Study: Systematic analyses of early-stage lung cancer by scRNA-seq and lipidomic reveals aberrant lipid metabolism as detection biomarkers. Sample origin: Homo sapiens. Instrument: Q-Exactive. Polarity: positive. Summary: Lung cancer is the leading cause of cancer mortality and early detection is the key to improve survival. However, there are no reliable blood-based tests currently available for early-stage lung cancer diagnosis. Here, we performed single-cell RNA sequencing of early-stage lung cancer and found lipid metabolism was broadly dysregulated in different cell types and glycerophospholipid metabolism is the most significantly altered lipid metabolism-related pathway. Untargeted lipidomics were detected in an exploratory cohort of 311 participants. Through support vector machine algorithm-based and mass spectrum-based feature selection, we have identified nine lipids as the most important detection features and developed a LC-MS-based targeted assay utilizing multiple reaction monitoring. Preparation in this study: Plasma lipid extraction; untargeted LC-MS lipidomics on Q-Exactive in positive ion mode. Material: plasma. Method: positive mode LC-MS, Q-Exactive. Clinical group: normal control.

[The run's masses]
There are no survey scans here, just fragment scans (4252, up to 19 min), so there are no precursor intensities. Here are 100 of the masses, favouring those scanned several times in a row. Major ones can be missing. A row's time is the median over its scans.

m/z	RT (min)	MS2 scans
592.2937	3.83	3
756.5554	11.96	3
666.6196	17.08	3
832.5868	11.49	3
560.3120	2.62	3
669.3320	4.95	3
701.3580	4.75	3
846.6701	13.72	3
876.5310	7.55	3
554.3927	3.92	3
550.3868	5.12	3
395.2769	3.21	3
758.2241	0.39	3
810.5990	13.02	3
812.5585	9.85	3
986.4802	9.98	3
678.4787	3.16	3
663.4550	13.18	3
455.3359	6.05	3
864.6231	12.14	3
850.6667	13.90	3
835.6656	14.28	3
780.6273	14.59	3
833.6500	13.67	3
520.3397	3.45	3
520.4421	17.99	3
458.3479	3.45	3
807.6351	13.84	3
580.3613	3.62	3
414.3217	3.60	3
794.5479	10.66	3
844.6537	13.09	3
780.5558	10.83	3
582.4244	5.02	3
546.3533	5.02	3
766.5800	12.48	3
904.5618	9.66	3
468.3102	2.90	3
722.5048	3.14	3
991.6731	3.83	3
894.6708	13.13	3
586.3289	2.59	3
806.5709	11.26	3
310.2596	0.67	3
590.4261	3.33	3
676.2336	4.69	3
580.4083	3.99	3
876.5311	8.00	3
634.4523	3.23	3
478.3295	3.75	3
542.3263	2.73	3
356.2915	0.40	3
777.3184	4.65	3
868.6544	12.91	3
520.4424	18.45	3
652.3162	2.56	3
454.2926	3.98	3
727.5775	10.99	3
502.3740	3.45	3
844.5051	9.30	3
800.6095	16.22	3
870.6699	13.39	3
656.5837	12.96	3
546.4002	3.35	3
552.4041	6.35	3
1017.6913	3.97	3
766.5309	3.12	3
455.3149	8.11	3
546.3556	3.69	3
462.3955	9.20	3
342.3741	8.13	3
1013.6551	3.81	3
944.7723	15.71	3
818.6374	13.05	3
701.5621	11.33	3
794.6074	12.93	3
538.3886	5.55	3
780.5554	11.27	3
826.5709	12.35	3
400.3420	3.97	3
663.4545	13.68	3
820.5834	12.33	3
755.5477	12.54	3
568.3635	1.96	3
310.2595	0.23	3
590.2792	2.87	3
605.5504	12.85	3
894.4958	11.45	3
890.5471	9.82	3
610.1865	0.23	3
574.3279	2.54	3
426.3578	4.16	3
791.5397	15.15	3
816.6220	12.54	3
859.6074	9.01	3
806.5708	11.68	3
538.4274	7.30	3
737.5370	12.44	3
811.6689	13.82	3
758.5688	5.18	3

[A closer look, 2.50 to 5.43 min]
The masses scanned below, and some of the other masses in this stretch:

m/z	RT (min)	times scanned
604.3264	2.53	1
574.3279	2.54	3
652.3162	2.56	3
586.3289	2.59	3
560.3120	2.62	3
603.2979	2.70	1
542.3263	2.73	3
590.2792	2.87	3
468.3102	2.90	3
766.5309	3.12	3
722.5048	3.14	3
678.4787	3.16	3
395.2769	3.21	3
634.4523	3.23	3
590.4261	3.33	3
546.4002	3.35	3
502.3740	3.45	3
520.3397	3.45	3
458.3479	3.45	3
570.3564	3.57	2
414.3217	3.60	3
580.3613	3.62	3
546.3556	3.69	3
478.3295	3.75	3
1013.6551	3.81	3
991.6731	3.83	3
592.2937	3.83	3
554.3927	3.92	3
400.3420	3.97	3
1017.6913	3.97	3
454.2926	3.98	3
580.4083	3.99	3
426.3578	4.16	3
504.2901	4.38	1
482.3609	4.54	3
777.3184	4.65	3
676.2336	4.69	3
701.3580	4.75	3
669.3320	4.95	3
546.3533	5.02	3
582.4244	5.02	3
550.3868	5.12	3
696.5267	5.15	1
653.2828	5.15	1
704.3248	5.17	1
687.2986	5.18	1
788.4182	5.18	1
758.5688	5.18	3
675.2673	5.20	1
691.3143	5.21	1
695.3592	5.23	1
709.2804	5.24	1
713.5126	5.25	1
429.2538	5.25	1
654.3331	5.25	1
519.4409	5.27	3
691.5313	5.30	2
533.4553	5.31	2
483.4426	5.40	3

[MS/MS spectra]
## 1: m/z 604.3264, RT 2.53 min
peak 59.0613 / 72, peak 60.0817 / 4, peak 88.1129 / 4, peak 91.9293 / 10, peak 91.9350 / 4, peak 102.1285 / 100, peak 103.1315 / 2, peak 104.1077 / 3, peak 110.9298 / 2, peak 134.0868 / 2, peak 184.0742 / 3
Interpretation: Small ions: 102.1285 C6H16N+, 59.0613 C2H7N2+. Formula: undetermined. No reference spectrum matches.

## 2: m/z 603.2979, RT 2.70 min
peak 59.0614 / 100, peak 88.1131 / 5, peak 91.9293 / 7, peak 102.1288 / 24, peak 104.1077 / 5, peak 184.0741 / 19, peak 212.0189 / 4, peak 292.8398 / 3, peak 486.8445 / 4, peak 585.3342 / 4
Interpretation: Small ions: 104.1077 C5H14NO+, 102.1288 C6H16N+, 88.1131 C5H14N+, 59.0614 C2H7N2+. Formula: undetermined. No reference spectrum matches.

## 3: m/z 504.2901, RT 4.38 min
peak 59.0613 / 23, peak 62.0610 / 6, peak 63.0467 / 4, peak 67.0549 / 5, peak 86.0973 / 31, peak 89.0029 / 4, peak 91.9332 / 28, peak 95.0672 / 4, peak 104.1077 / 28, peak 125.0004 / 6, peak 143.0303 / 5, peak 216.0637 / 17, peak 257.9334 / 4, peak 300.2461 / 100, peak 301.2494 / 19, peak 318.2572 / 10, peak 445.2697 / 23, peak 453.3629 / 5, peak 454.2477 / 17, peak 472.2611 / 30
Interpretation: Small ions: 104.1077 C5H14NO+, 86.0973 C5H12N+, 67.0549 C5H7+, 62.0610 C2H8NO+, 59.0613 C2H7N2+. Commonly read as 104.1077 (choline), 86.0973 (leucine or isoleucine immonium), though other structures fit. Formula: undetermined. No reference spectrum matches.

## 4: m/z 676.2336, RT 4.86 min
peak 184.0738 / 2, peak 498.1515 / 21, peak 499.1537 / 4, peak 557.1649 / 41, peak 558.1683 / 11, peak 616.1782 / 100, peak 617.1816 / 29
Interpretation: Formula candidates: C25H42NO20+, score 0.11. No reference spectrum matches.

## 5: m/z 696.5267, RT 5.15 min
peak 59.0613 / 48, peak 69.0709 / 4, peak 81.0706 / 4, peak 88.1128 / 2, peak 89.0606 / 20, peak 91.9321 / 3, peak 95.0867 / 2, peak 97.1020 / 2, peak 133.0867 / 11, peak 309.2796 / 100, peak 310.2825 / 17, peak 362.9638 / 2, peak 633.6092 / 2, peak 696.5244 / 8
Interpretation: Tentatively CCCCCCCCC=CCCCCCCCC(=O)OCCOCCOCCOCCOCCOCCOCCOCCOCCO or a related isomer (C36H70O11, [M+NH4]+). Class: Fatty Acyls.
Assigned peaks: 69.0709 C5H9+ | 89.0606 C4H9O2+ | 133.0867 C6H13O3+ | 309.2796 C20H37O2+ | 696.5244 C36H74NO11+ precursor

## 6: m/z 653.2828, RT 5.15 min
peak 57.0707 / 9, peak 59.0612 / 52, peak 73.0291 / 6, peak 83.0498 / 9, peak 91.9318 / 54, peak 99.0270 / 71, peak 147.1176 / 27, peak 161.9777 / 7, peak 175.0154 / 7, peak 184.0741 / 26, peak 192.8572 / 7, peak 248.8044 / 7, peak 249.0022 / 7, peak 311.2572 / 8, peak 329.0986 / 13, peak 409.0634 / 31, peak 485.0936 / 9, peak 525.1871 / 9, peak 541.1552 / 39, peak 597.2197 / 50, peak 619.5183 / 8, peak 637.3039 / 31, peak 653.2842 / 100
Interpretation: Precursor loses C4H8 to 597.2197. Small ions: 147.1176 C11H15+, 73.0291 C3H5O2+, 59.0612 C2H7N2+, 57.0707 C4H9+. Formula: undetermined. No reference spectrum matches.

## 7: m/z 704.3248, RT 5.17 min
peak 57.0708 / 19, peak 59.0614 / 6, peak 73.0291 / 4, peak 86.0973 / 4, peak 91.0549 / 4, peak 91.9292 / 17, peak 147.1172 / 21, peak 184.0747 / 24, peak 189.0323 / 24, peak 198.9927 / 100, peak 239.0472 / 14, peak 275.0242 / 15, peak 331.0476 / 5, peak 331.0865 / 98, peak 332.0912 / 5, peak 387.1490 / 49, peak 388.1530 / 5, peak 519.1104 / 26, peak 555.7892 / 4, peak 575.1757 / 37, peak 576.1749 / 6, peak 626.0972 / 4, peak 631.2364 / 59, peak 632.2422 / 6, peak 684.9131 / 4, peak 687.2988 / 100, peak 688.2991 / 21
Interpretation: Precursor loses NH3 to 687.2988. Small ions: 59.0614 C2H7N2+, 57.0708 C4H9+. Formula: undetermined. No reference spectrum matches.

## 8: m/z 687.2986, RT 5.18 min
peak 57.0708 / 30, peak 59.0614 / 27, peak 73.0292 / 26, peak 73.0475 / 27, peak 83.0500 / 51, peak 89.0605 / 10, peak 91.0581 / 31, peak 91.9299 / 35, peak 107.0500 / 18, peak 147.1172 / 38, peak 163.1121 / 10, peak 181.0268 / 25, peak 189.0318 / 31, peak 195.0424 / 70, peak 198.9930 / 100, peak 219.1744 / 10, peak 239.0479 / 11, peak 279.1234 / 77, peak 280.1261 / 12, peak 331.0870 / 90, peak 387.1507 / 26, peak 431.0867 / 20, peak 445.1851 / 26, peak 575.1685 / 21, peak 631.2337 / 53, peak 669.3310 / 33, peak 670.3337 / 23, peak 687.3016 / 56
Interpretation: Small ions: 89.0605 C4H9O2+, 73.0292 C3H5O2+, 59.0614 C2H7N2+, 57.0708 C4H9+. Formula: undetermined. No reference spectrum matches.

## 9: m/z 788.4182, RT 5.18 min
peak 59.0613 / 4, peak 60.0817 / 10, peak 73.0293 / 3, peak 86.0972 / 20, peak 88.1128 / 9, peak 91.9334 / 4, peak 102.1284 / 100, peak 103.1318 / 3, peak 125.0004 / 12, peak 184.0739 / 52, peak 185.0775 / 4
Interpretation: Small ions: 102.1284 C6H16N+, 88.1128 C5H14N+, 86.0972 C5H12N+, 60.0817 C3H10N+. Formula: undetermined. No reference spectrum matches.

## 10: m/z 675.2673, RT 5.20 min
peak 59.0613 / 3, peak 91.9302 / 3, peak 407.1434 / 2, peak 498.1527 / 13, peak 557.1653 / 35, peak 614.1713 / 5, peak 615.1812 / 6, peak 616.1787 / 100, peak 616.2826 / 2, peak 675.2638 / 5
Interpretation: Best ion formula, uncertain: C33H50KO8P2+. This ion alone may not settle the call.

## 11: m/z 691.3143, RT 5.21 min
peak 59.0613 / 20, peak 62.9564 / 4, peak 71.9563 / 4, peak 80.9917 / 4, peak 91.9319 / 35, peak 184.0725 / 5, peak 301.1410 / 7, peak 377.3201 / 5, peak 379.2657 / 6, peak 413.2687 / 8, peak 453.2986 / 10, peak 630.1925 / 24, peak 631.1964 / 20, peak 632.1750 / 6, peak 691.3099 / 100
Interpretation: Best ion formula, uncertain: C34H54NaO9P2+. This ion alone may not settle the call.

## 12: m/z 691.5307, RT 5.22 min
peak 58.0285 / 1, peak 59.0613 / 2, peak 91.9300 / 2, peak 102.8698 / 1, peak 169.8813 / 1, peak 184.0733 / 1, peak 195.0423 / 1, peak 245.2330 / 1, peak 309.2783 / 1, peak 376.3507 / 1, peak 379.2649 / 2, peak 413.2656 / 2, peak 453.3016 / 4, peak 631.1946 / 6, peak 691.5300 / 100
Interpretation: Small ions: 59.0613 C2H7N2+, 58.0285 C2H4NO+. Formula: undetermined. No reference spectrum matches.

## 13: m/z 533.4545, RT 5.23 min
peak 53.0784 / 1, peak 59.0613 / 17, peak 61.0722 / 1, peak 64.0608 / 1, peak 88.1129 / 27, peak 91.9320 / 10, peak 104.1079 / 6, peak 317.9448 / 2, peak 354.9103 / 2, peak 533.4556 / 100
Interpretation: Ion formula C32H62NaO4+; adduct and structure open. This ion alone may not settle the call.

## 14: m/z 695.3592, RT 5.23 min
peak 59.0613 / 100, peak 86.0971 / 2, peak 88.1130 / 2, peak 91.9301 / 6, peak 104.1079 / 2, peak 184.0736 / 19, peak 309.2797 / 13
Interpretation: Best ion formula, uncertain: C35H57N2O8P2+. This ion alone may not settle the call.
Assigned peaks: 59.0613 C2H7N2+ | 184.0736 C5H15NO4P+ | 309.2797 C20H37O2+

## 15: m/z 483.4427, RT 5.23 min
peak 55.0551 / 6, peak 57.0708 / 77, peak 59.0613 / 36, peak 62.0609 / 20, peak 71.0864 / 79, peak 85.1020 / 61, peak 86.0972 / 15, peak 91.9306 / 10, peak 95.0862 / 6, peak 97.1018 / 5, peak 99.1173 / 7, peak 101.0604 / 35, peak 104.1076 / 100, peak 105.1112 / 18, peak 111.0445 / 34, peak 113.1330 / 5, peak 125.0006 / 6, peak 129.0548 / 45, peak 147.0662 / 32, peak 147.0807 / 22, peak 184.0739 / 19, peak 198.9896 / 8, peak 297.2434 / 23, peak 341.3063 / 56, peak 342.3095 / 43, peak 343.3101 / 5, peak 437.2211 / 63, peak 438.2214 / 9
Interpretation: Small ions: 104.1076 C5H14NO+, 99.1173 C7H15+, 97.1018 C7H13+, 95.0862 C7H11+, 86.0972 C5H12N+, 85.1020 C6H13+, 71.0864 C5H11+, 62.0609 C2H8NO+, 59.0613 C2H7N2+, 57.0708 C4H9+, 55.0551 C4H7+. Commonly read as 104.1076 (choline), though other structures fit. Formula: undetermined. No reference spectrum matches.

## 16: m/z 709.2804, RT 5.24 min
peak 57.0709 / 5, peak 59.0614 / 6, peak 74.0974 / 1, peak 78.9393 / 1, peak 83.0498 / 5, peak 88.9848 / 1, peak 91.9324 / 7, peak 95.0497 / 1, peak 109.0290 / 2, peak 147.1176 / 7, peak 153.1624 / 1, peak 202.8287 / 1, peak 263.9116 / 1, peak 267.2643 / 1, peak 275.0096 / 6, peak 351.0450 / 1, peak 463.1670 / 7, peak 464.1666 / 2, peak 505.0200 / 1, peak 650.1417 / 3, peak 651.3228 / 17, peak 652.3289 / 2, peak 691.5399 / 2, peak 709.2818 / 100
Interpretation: Small ions: 147.1176 C11H15+, 74.0974 C4H12N+, 59.0614 C2H7N2+, 57.0709 C4H9+. Formula: undetermined. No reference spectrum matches.

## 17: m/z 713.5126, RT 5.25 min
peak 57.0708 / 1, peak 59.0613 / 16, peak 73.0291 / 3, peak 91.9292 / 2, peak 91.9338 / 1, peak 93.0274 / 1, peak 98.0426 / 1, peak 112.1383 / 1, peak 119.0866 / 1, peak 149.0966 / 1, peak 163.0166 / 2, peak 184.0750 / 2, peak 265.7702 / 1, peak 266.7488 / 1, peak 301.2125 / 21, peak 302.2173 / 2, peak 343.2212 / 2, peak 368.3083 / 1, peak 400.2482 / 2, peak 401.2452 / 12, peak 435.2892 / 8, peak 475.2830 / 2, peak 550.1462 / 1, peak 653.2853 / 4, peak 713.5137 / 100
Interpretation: Small ions: 119.0866 C9H11+, 73.0291 C3H5O2+, 59.0613 C2H7N2+. Formula: undetermined. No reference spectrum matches.

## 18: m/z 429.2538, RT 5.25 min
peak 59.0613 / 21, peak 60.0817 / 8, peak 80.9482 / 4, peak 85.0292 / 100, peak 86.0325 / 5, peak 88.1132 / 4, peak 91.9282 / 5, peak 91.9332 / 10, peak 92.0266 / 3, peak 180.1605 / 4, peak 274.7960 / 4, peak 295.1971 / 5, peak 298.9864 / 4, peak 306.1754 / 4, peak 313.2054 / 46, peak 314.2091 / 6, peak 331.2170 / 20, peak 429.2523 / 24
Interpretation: Small ions: 85.0292 C4H5O2+, 60.0817 C3H10N+, 59.0613 C2H7N2+. Commonly read as 85.0292 (the acylcarnitine marker), though other structures fit. Formula candidates: C28H33N2O2+, score 0.48. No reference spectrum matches.

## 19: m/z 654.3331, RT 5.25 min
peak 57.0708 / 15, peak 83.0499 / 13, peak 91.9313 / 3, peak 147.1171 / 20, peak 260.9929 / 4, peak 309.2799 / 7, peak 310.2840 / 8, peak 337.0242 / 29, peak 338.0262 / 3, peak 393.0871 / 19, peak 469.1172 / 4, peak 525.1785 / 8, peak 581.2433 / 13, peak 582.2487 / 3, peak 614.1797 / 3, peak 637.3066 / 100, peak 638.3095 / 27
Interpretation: Tentatively CC(C)(C)c1ccc(OP2(=O)OCC3(CO2)COP(=O)(Oc2ccc(C(C)(C)C)cc2C(C)(C)C)OC3)c(C(C)(C)C)c1 (C33H50O8P2, [M+NH4]+).
Assigned peaks: 57.0708 C4H9+ | 83.0499 C5H7O+ | 147.1171 C11H15+ | 260.9929 C5H11O8P2+ | 309.2799 C20H37O2+ | 393.0871 C15H23O8P2+ | 469.1172 C21H27O8P2+ | 581.2433 C29H43O8P2+ | 637.3066 C33H51O8P2+
Chance of each structure for C33H50O8P2 [M+NH4]+: CC(C)(C)c1ccc(OP2(=O)OCC3(CO2)COP(=O)(Oc2ccc(C(C)(C)C)cc2C(C)(C)C)OC3)c(C(C)(C)C)c1 62% | not listed 38%

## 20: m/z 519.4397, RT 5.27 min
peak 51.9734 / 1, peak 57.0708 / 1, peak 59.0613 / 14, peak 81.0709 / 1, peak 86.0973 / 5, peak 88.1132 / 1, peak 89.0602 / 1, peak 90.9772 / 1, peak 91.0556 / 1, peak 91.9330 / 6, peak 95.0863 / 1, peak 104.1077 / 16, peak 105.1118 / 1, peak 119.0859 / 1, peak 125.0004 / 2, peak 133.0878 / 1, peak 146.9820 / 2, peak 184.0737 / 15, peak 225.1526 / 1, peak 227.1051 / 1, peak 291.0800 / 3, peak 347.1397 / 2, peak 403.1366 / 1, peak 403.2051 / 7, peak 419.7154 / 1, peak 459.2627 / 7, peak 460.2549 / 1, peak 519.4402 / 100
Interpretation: Small ions: 104.1077 C5H14NO+, 95.0863 C7H11+, 91.0556 C7H7+, 89.0602 C4H9O2+, 88.1132 C5H14N+, 86.0973 C5H12N+, 81.0709 C6H9+, 59.0613 C2H7N2+, 57.0708 C4H9+. Commonly read as 104.1077 (choline), though other structures fit. Formula: undetermined. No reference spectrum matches.

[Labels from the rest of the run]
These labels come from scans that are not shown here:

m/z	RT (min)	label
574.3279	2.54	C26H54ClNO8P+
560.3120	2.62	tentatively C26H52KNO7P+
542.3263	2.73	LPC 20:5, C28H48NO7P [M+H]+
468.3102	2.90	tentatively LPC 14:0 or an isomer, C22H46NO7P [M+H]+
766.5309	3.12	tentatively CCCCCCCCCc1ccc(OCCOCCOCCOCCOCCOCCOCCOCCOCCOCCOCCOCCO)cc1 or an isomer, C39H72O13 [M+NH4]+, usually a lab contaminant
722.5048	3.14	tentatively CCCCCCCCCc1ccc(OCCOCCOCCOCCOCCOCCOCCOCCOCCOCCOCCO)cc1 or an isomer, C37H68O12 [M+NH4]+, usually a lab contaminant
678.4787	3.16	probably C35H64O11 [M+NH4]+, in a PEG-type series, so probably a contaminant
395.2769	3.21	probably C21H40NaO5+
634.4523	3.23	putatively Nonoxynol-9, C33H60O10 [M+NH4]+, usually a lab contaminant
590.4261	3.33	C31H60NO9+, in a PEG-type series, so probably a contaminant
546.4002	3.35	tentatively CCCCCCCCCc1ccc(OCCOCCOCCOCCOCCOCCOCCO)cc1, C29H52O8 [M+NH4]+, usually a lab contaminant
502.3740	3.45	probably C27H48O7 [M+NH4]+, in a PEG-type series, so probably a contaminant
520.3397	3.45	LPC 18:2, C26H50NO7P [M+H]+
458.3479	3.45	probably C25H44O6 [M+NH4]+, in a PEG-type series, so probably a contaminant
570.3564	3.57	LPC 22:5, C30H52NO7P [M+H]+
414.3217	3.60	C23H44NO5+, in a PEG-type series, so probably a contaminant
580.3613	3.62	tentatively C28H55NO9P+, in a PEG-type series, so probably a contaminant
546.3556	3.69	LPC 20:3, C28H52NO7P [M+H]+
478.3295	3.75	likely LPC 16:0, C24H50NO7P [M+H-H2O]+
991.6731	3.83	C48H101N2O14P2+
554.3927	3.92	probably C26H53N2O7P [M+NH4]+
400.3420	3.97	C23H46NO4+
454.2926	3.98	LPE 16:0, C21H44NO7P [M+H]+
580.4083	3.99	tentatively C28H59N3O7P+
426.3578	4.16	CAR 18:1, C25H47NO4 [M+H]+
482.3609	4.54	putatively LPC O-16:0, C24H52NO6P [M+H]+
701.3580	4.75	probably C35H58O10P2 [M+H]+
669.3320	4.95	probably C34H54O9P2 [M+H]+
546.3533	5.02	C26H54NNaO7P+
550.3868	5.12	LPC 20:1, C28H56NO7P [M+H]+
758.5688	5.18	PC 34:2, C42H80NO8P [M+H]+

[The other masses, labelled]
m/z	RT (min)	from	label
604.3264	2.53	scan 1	unknown
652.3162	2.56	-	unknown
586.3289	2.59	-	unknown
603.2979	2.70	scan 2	unknown
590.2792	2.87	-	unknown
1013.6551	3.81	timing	probably [2M+Na]+ of the molecule that gives 478.3295 (likely LPC 16:0)
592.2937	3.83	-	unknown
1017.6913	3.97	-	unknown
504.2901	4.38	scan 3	unknown
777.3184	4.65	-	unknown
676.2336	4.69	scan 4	unknown
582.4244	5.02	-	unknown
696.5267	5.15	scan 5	tentatively CCCCCCCCC=CCCCCCCCC(=O)OCCOCCOCCOCCOCCOCCOCCOCCOCCO or an isomer, C36H70O11 [M+NH4]+, usually a lab contaminant
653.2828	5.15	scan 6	unknown
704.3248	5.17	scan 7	unknown
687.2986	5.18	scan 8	unknown
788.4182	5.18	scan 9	unknown
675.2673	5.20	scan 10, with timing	probably [M+K]+ of the molecule that gives 654.3331 (C33H50O8P2), usually a lab contaminant
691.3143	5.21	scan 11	tentatively C34H54NaO9P2+
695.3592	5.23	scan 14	tentatively C35H57N2O8P2+
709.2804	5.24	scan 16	unknown
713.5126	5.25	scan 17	unknown
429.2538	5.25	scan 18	unknown
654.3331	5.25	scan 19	tentatively CC(C)(C)c1ccc(OP2(=O)OCC3(CO2)COP(=O)(Oc2ccc(C(C)(C)C)cc2C(C)(C)C)OC3)c(C(C)(C)C)c1, C33H50O8P2 [M+NH4]+, usually a lab contaminant
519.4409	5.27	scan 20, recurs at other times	unknown (perhaps background, or a peak's tail)
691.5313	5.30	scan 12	unknown
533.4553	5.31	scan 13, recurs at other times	probably C32H62NaO4+ (perhaps background, or a peak's tail)
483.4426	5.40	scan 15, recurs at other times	unknown (perhaps background, or a peak's tail)

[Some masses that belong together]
- At 3.75 min, 2 masses probably come from one molecule, likely LPC 16:0 (C24H50NO7P): 478.3295 [M+H-H2O]+ and 1013.6551 [2M+Na]+.
- At 5.25 min, 2 masses probably come from one molecule, tentatively CC(C)(C)c1ccc(OP2(=O)OCC3(CO2)COP(=O)(Oc2ccc(C(C)(C)C)cc2C(C)(C)C)OC3)c(C(C)(C)C)c1 (C33H50O8P2), usually a lab contaminant: 654.3331 [M+NH4]+ and 675.2673 [M+K]+.